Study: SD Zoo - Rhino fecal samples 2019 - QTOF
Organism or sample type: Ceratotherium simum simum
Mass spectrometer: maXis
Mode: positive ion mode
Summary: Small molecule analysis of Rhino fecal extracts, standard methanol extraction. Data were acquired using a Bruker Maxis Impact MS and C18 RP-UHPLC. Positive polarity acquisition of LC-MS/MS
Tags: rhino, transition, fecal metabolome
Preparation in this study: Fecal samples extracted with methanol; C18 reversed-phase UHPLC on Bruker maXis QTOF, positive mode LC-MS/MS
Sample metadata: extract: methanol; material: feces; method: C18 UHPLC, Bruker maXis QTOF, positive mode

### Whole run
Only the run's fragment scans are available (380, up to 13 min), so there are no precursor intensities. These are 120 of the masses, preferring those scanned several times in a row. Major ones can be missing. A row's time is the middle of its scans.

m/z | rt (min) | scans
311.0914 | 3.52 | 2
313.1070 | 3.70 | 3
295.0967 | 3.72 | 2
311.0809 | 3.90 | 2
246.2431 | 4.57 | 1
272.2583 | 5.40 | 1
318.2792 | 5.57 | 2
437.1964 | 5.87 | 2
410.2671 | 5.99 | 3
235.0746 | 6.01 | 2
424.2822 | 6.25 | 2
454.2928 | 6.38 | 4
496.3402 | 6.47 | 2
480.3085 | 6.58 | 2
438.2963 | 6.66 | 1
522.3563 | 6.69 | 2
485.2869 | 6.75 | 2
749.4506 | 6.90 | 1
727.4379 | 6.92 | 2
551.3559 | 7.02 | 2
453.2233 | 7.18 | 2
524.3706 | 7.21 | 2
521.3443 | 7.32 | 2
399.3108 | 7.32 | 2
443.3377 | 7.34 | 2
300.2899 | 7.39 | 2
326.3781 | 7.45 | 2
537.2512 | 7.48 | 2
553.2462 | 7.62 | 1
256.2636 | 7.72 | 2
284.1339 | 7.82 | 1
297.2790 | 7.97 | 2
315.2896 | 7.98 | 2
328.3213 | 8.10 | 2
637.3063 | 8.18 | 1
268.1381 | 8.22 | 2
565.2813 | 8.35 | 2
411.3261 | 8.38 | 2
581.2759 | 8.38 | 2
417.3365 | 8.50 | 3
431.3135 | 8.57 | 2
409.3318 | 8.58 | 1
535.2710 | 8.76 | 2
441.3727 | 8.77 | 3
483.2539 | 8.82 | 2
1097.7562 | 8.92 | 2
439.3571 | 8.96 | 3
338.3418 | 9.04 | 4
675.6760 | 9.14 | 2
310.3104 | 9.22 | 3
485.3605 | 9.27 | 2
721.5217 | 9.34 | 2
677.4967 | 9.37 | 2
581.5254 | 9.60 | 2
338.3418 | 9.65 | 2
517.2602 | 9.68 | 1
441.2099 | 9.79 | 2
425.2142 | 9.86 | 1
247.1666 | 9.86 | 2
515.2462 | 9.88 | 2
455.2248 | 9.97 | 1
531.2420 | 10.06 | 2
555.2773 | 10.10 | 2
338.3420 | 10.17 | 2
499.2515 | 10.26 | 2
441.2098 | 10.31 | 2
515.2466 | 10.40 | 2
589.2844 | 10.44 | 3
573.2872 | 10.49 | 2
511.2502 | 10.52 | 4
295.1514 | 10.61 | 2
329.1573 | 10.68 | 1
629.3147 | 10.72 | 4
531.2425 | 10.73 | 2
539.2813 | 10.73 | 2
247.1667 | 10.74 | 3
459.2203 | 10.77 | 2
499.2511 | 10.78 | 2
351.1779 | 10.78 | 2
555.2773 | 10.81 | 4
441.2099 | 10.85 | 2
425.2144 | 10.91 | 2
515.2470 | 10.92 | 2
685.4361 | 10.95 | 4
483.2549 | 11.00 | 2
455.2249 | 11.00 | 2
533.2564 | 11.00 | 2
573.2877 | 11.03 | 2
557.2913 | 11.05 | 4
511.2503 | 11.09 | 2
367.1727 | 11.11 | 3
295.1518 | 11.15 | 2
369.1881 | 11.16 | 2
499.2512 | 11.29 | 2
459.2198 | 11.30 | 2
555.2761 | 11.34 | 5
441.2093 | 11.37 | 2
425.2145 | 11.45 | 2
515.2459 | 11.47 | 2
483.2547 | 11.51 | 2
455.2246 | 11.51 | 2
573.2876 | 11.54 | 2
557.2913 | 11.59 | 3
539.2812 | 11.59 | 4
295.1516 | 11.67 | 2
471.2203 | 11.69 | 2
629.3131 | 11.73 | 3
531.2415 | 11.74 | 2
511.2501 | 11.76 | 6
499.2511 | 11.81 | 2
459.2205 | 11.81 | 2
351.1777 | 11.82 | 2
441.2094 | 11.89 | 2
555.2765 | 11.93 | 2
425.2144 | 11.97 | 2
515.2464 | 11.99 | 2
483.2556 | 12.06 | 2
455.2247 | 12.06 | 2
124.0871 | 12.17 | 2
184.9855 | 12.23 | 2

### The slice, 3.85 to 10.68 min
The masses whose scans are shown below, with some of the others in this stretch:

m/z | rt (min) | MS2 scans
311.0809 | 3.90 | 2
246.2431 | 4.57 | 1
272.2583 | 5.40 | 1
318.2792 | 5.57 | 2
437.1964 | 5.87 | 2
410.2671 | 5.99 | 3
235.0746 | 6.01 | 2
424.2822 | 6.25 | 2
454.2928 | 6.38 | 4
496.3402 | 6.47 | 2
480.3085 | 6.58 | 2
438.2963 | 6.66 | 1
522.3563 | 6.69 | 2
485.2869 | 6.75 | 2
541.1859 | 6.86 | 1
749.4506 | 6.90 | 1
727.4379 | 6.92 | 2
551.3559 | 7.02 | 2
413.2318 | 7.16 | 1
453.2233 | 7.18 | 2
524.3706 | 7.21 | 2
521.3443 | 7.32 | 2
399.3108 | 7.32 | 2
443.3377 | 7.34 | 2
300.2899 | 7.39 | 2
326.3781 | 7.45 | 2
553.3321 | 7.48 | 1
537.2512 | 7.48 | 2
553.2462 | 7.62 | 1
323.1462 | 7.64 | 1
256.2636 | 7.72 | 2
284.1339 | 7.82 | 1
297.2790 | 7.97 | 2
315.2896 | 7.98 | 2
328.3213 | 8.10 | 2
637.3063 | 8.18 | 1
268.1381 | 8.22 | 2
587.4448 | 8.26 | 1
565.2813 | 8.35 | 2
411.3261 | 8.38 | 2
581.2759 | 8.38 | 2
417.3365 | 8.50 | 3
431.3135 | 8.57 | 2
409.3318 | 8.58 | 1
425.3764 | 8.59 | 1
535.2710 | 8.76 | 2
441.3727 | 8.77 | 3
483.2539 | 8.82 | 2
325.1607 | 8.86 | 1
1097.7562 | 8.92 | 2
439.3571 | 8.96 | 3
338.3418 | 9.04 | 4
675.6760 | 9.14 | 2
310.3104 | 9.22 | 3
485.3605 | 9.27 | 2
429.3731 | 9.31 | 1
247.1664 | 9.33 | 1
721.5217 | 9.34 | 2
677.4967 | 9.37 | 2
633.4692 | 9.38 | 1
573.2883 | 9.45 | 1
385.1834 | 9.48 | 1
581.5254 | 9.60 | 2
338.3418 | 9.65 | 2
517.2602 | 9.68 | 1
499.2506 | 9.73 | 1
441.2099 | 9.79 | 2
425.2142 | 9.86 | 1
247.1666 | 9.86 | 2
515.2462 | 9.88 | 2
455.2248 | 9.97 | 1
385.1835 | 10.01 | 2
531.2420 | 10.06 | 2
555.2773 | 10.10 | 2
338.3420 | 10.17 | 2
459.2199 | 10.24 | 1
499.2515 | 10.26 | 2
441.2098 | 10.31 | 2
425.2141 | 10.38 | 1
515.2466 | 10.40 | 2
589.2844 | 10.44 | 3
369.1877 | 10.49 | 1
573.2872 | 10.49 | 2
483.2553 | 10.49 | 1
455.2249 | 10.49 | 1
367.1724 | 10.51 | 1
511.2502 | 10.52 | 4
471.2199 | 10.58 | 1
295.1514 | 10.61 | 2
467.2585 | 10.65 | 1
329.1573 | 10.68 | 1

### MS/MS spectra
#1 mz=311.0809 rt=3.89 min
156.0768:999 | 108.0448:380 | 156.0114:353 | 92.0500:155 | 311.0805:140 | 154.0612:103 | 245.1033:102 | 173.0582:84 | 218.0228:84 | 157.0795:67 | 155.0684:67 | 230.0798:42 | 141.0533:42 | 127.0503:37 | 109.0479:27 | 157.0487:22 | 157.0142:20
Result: Assigned ions: 156.0768 C6H10N3O2+, 156.0114 C6H6NO2S+, 108.0448 C6H6NO+, 92.0500 C6H6N+. [M+H]+ of C12H14N4O4S, probably Sulfadimethoxine, COc1cc(NS(=O)(=O)c2ccc(N)cc2)nc(OC)n1. Class: Benzene and substituted derivatives.
Ranked candidates for C12H14N4O4S [M+H]+:
  Sulfadimethoxine, COc1cc(NS(=O)(=O)c2ccc(N)cc2)nc(OC)n1, p=0.79
  sulphamoprine, COc1cc(OC)nc(NS(=O)(=O)c2ccc(N)cc2)n1, p=0.09
  Sulfadoxine, COc1ncnc(NS(=O)(=O)c2ccc(N)cc2)c1OC, p=0.05
  other, p=0.07

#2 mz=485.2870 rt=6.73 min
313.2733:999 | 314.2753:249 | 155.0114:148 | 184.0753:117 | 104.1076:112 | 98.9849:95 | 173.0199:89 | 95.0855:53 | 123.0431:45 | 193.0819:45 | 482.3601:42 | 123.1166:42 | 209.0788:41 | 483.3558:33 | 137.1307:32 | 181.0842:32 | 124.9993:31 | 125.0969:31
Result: Assigned ions: 313.2733 C19H37O3+, 155.0114 C3H8O5P+. Probably LPG 16:0, C22H45O9P, as [M+H]+.

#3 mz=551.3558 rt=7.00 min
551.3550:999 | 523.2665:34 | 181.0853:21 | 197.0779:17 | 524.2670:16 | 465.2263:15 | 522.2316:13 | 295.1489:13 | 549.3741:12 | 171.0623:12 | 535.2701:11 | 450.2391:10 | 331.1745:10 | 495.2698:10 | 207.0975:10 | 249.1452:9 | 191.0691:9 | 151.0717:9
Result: The ion is C29H52NaO8+. This scan alone may not settle the call.

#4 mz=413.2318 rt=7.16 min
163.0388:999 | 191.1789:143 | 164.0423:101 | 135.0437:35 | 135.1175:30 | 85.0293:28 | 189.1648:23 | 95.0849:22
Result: Tentatively Stachybotrysin B, CC(=O)OC1CCC2(C)C(CCC(C)C23Cc2c(O)cc(CO)c(C=O)c2O3)C1(C)C or a related isomer (C25H34O6, [M+H-H2O]+).
Ranked candidates for C25H34O6 [M+H-H2O]+:
  Stachybotrysin B, CC(=O)OC1CCC2(C)C(CCC(C)C23Cc2c(O)cc(CO)c(C=O)c2O3)C1(C)C, p=0.06
  Myrothecisin C, CC(=O)OC1CC=C2C(CCC(C)C2(C)Cc2c(O)cc(CO)c(C=O)c2O)C1(C)C, p=0.05
  other, p=0.89

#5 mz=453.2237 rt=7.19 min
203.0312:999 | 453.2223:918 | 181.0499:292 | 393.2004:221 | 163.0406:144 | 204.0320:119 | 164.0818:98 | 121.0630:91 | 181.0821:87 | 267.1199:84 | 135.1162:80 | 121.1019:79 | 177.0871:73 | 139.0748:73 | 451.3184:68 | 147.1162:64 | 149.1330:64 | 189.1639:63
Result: Peaks explained: 203.0312 C9H8NaO4+, 181.0499 C9H9O4+, 163.0406 C9H7O3+, 139.0748 C8H11O2+, 135.1162 C10H15+, 121.1019 C9H13+. Best ion formula, uncertain: C25H34NaO6+.

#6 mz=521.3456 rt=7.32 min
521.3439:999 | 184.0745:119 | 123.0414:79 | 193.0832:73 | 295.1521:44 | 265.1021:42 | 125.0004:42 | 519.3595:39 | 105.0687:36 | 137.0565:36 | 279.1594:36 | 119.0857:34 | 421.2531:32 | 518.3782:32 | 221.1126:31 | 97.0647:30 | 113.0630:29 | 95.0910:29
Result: By mass alone: 119.0857 C9H11+. Formula: undetermined. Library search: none.

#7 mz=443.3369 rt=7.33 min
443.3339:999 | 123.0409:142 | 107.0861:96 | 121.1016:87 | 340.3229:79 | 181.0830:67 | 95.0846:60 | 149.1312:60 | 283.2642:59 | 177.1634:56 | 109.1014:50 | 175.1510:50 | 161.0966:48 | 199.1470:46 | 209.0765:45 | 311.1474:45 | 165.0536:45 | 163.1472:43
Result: By mass alone: 121.1016 C9H13+, 109.1014 C8H13+, 107.0861 C8H11+. Formula: undetermined. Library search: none.

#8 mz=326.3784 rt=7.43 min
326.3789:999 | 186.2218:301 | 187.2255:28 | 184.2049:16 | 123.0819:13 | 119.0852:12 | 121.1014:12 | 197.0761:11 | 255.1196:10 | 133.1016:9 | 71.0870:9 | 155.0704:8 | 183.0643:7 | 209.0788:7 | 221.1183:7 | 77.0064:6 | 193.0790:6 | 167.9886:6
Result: [M]+ of C22H48N; probably Didecyl-dimethylammonium, CCCCCCCCCC[N+](C)(C)CCCCCCCCCC or a near isomer. Class: Organonitrogen compounds. This scan alone may not settle the call.

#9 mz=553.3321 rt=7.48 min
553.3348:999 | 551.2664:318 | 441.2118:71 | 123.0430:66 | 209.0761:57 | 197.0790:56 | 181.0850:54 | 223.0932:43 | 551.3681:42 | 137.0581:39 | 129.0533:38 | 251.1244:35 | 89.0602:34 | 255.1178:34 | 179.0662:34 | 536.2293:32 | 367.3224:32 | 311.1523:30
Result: By mass alone: 89.0602 C4H9O2+. Formula: undetermined. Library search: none.

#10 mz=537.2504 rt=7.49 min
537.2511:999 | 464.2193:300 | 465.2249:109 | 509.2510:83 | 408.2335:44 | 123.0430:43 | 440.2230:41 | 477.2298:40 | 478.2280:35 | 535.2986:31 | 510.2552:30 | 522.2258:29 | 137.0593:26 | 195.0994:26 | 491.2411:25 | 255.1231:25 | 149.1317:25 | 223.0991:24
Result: Mass differences fit C2H4O2 to 477.2298. Assigned ions: 477.2298 C30H29N4O2+, 464.2193 C31H30NO3+, 440.2230 C29H30NO3+, 408.2335 C29H30NO+. C32H33N4O4+; most likely C32H32N4O4 as [M+H]+. No structure assigned.
Ranked candidates for C32H32N4O4 [M+H]+:
  C=Cc1c(C)c2cc3nc(cc4[nH]c(cc5nc(cc1[nH]2)C(C)=C5CC)c(C)c4C(=O)O)C(CCC(=O)O)=C3C, p=0.10
  CCC1=C(C)C2=CC3=NC(=CC4=NC(=CC5=NC(=CC1=N2)C(C)=C5)C(C)=C4CCC(=O)O)C(CCC(=O)O)=C3C, p=0.06
  other, p=0.84

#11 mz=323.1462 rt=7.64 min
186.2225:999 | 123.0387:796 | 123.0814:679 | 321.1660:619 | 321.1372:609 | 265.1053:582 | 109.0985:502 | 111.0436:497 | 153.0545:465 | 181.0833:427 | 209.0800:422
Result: Best ion formula, uncertain: C15H24NaO6+. This spectrum alone may not be enough to confirm it.

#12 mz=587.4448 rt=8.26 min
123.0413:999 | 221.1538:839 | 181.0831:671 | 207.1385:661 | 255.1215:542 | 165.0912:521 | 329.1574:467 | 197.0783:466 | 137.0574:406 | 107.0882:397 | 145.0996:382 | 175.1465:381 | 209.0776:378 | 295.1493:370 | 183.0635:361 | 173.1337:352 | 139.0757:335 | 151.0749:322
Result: By mass alone: 173.1337 C13H17+. Formula: undetermined. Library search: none.

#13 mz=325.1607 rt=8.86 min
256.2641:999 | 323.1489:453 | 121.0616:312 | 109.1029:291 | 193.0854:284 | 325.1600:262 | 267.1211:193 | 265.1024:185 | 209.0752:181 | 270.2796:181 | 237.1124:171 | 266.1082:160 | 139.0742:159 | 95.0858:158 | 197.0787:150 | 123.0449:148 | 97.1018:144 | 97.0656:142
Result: By mass alone: 97.1018 C7H13+, 97.0656 C6H9O+, 95.0858 C7H11+. Formula: undetermined. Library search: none.

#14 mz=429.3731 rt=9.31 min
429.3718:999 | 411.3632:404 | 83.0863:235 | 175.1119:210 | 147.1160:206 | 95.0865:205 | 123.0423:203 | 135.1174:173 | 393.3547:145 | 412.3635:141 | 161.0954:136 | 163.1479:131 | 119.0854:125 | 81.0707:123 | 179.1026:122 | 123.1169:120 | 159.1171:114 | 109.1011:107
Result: Mass differences fit H2O to 411.3632, 2 H2O to 393.3547. Fragment formulas: 411.3632 C29H47O+, 175.1119 C12H15O+, 83.0863 C6H11+. C29H49O2+; most likely C29H48O2 as [M+H]+. No structure assigned.
Ranked candidates for C29H48O2 [M+H]+:
  6alpha-hydroxystigmast-4-en-3-one, CCC(CCC(C)C1CCC2C3CC(O)C4=CC(=O)CCC4(C)C3CCC12C)C(C)C, p=0.29
  CCC(CCC(C)C1CCC2C3C(=O)C=C4CC(O)CCC4(C)C3CCC12C)C(C)C, p=0.11
  CCC(CCC(C)C1CCC2C3CCC4=CC(=O)C(O)CC4(C)C3CCC12C)C(C)C, p=0.10
  other, p=0.50

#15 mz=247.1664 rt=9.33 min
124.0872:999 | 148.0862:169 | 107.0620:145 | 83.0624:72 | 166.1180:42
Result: Best ion formula, uncertain: C12H19N6+.

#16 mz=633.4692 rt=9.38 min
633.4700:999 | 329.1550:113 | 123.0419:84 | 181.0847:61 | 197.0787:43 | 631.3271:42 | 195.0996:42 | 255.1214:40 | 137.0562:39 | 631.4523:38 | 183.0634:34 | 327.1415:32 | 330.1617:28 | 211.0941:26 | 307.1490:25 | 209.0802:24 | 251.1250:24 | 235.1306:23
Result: Ranked ion formulas (unconfirmed): C36H66NaO7+, score 0.11. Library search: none.

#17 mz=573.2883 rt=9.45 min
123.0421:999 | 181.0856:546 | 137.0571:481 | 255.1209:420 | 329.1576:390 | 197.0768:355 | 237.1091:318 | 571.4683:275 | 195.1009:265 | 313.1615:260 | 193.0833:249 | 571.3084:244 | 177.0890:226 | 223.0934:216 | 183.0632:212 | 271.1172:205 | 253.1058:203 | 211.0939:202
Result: Ranked ion formulas (unconfirmed): C26H46NaO12+, score 0.09. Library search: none.

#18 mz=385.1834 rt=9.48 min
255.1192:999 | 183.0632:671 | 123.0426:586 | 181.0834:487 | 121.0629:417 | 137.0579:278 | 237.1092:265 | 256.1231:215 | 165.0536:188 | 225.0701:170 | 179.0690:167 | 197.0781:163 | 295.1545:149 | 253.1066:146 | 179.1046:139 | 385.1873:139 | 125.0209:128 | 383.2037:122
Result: Assigned product ions: 253.1066 C11H18NaO5+, 179.1046 C9H16NaO2+. Best ion formula, uncertain: C17H30NaO8+.

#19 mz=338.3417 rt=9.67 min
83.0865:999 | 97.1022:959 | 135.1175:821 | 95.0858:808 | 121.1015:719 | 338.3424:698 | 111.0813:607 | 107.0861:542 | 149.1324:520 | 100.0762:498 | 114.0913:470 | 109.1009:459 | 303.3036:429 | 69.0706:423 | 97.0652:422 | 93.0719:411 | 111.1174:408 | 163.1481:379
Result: Mass differences fit H2O + NH3 to 303.3036. Assigned product ions: 135.1175 C10H15+, 97.1022 C7H13+, 95.0858 C7H11+, 83.0865 C6H11+. C22H44NO+; most likely C22H43NO as [M+H]+. No structure assigned. Class: Fatty Acyls.

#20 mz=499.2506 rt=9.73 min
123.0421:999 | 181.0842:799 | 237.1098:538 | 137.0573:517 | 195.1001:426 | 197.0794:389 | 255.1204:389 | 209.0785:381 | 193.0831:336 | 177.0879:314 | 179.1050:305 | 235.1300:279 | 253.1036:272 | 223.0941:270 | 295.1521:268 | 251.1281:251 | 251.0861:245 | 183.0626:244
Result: Ranked ion formulas (unconfirmed): C23H40NaO10+, score 0.12. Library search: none.

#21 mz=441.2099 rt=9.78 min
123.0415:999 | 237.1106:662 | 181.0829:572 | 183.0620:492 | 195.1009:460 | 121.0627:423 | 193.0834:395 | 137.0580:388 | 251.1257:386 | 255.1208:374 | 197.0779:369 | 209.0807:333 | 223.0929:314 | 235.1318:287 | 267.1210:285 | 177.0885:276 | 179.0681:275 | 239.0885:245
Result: C20H34NaO9+; most likely C20H34O9 as [M+Na]+. No structure assigned. This scan alone may not settle the call.

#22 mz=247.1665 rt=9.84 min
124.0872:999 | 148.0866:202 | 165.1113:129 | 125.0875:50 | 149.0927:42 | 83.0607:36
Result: Best ion formula, uncertain: C12H19N6+.

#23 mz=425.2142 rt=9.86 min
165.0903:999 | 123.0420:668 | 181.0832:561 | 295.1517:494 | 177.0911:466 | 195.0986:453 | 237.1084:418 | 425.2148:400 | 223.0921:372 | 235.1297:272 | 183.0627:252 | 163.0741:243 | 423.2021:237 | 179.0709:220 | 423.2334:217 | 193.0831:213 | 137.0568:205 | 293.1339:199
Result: C20H34NaO8+; most likely C20H34O8 as [M+Na]+. No structure assigned. This scan alone may not settle the call.

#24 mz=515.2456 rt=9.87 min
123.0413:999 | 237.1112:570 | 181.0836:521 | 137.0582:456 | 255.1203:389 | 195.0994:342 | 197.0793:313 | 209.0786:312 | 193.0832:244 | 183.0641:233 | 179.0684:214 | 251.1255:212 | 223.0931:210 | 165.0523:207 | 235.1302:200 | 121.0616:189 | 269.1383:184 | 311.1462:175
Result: Best ion formula, uncertain: C23H40NaO11+. This scan alone may not settle the call.

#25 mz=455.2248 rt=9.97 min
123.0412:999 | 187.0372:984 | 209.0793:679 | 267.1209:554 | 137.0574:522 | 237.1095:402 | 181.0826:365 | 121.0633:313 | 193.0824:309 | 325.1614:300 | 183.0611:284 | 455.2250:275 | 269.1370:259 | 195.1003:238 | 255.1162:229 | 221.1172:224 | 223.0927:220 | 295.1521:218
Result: Assigned ions: 325.1614 C15H26NaO6+, 221.1172 C13H17O3+. C21H36NaO9+; most likely C21H36O9 as [M+Na]+. No structure assigned.

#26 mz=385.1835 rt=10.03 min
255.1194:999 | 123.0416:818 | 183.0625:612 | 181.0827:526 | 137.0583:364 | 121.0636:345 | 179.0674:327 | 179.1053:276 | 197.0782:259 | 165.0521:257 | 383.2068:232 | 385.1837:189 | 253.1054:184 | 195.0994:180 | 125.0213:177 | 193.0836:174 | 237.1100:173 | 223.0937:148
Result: Assigned product ions: 179.1053 C9H16NaO2+, 165.0521 C7H10NaO3+. Best ion formula, uncertain: C17H30NaO8+.

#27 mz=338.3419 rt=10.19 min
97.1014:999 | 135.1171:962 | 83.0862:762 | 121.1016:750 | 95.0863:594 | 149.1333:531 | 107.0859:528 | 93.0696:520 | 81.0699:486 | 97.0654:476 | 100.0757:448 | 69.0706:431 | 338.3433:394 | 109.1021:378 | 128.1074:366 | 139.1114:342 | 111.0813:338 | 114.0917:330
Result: Fragment formulas: 149.1333 C11H17+, 135.1171 C10H15+, 121.1016 C9H13+, 97.1014 C7H13+, 95.0863 C7H11+, 83.0862 C6H11+. C22H44NO+; most likely C22H43NO as [M+H]+. No structure assigned. Class: Fatty Acyls.

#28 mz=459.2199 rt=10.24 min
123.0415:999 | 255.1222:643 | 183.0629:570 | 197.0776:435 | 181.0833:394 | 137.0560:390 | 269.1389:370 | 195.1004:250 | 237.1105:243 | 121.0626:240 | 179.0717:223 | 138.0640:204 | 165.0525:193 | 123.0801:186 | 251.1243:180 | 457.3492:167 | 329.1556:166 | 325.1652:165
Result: Best ion formula, uncertain: C20H36NaO10+. Another ion of the same compound would help confirm this.

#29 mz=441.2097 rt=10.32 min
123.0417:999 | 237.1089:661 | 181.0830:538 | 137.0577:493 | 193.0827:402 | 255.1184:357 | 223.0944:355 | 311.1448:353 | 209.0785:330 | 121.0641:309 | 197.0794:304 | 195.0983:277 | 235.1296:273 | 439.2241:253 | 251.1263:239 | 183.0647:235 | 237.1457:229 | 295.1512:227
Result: C20H34NaO9+; most likely C20H34O9 as [M+Na]+. No structure assigned. This scan alone may not settle the call.

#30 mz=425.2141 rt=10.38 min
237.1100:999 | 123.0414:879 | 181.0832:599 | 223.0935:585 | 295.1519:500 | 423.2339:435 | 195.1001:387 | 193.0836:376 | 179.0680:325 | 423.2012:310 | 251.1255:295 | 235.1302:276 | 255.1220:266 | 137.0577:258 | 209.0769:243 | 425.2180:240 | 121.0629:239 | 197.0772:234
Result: C20H34NaO8+; most likely C20H34O8 as [M+Na]+. No structure assigned.

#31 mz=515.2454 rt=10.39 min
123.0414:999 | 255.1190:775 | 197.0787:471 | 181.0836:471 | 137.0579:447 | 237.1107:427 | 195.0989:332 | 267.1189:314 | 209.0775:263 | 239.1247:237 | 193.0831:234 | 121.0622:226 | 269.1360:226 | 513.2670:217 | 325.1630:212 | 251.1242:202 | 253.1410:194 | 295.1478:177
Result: Best ion formula, uncertain: C23H40NaO11+. This scan alone may not settle the call.

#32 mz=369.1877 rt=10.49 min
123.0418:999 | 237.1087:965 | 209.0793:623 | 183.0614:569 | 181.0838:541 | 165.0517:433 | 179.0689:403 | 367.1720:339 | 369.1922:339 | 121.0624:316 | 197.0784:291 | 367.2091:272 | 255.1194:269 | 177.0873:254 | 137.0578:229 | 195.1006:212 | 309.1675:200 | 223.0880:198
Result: Mass differences fit C2H4O2 to 309.1675. Best ion formula, uncertain: C19H29O7+. This scan alone may not settle the call. Much of the strong signal is not assigned to this ion.

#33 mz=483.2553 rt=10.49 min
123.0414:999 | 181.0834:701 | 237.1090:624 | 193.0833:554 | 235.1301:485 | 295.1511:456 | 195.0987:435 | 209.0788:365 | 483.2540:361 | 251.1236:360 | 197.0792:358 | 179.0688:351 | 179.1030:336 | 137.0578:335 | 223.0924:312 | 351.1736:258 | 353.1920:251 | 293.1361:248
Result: Best ion formula, uncertain: C23H40NaO9+. This scan alone may not settle the call.

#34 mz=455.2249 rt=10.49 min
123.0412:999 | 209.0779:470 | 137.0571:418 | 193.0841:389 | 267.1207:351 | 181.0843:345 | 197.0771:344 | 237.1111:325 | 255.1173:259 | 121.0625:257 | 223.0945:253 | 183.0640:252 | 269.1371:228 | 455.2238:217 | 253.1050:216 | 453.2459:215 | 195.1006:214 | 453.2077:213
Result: C21H36NaO9+; most likely C21H36O9 as [M+Na]+. No structure assigned. This scan alone may not settle the call.

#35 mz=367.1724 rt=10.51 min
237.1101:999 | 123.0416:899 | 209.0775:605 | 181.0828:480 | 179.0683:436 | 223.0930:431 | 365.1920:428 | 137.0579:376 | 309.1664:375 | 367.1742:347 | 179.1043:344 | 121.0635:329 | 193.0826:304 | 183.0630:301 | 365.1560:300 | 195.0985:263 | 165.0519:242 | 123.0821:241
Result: C17H28NaO7+; most likely C17H28O7 as [M+Na]+. No structure assigned. This scan alone may not settle the call.

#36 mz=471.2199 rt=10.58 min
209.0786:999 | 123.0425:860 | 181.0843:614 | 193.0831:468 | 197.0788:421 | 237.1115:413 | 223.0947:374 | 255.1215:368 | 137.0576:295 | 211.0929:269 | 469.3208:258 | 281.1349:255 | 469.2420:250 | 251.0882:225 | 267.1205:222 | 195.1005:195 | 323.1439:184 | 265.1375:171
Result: Ranked ion formulas (unconfirmed): C21H36NaO10+, score 0.15. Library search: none.

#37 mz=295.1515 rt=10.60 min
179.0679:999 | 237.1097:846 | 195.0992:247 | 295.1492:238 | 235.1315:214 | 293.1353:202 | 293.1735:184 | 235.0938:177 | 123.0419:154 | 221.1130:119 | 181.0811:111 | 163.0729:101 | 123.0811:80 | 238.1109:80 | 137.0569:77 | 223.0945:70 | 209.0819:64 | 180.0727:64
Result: Assigned product ions: 235.0938 C11H16NaO4+, 163.0729 C8H12NaO2+, 123.0811 C8H11O+. Best ion formula, uncertain: C14H24NaO5+.
Ranked candidates for C14H24O5 [M+Na]+:
  1,2-bis[(4S)-2,2-dimethyl-1,3-dioxolan-4-yl]but-3-en-2-ol, C=CC(O)(CC1COC(C)(C)O1)C1COC(C)(C)O1, p=0.16
  other, p=0.84

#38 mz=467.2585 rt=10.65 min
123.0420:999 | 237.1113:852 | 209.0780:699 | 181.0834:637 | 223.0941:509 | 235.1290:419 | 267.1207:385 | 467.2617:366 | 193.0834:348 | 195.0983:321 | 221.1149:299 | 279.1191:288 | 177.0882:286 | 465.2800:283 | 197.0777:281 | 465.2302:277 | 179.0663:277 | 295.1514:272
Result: Formula: undetermined. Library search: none.

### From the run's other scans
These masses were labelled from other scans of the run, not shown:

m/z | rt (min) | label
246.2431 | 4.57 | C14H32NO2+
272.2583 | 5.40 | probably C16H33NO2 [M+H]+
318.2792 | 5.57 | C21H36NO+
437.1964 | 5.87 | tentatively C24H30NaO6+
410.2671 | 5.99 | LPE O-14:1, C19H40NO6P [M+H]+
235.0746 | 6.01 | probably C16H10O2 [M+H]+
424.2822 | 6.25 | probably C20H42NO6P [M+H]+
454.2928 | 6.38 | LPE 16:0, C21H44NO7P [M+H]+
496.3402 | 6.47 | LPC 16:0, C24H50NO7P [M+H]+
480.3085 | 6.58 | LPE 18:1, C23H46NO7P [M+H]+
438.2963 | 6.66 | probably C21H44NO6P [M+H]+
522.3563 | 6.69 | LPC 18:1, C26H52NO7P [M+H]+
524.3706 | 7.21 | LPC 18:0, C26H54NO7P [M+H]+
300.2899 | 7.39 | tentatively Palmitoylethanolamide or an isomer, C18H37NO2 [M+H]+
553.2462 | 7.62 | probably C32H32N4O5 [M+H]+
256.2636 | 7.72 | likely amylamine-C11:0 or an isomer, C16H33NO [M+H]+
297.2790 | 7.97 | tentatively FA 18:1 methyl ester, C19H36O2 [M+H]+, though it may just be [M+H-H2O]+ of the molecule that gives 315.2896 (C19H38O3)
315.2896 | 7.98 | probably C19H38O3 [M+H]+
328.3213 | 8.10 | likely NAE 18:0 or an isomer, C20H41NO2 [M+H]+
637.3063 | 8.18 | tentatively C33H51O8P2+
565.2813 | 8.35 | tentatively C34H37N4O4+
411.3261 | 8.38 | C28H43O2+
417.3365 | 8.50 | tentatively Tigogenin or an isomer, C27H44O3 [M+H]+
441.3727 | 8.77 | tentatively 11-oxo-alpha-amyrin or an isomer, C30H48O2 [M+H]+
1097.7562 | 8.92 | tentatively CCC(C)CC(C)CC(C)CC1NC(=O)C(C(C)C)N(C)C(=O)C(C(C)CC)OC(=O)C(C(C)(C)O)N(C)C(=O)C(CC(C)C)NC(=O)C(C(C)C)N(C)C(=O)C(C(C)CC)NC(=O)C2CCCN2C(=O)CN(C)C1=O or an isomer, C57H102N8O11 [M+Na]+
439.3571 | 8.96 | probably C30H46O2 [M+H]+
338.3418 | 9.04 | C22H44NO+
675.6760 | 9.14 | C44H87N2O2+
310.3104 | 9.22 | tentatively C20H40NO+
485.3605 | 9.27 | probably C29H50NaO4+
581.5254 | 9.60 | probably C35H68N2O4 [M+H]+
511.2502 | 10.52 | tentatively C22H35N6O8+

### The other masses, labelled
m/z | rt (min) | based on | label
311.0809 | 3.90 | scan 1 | likely Sulfadimethoxine, C12H14N4O4S [M+H]+, often an added standard
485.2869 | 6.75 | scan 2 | likely LPG 16:0, C22H45O9P [M+H]+
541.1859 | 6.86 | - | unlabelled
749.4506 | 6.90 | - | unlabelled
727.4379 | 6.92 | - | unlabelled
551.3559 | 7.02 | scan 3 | probably C29H52NaO8+
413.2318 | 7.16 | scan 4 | tentatively Stachybotrysin B or an isomer, C25H34O6 [M+H-H2O]+
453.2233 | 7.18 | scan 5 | tentatively C25H34NaO6+
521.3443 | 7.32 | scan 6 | unlabelled
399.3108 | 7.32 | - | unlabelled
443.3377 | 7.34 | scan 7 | unlabelled
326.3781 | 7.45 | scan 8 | likely Didecyl-dimethylammonium or an isomer, C22H48N [M]+, usually a lab contaminant
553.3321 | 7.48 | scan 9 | unlabelled
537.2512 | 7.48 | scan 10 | probably C32H32N4O4 [M+H]+
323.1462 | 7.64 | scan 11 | tentatively C15H24NaO6+
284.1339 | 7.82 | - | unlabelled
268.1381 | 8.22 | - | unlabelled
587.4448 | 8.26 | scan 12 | unlabelled
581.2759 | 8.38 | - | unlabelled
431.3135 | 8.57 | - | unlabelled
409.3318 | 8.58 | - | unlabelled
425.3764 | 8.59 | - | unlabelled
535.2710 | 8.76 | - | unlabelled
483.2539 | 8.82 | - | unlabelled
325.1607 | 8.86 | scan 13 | unlabelled
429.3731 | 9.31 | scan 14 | probably C29H48O2 [M+H]+
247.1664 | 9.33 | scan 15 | tentatively C12H19N6+
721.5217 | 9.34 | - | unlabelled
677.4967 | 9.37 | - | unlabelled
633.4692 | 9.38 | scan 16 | unlabelled
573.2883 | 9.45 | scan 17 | unlabelled
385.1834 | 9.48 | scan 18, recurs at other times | tentatively C17H30NaO8+ (perhaps background, or a peak's tail)
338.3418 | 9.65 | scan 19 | probably C22H43NO [M+H]+
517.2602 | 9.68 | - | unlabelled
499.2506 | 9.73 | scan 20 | unlabelled
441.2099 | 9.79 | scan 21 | probably C20H34O9 [M+Na]+
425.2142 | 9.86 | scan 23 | probably C20H34O8 [M+Na]+
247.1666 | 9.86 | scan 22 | tentatively C12H19N6+
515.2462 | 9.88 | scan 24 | tentatively C23H40NaO11+
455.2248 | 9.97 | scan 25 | probably C21H36O9 [M+Na]+
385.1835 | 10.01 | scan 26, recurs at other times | tentatively C17H30NaO8+ (perhaps background, or a peak's tail)
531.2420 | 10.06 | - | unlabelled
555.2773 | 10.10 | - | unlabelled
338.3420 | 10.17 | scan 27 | probably C22H43NO [M+H]+
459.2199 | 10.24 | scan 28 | tentatively C20H36NaO10+
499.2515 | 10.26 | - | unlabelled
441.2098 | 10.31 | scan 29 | probably C20H34O9 [M+Na]+
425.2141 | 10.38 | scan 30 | probably C20H34O8 [M+Na]+
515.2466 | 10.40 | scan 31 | tentatively C23H40NaO11+
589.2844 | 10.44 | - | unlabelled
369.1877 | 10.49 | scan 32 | tentatively C19H29O7+ (the spectrum may be mixed)
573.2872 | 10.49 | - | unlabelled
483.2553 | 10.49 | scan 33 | tentatively C23H40NaO9+
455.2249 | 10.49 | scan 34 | probably C21H36O9 [M+Na]+
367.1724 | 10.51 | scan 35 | probably C17H28O7 [M+Na]+
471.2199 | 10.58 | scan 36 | unlabelled
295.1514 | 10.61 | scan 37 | tentatively C14H24NaO5+
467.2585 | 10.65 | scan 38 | unlabelled
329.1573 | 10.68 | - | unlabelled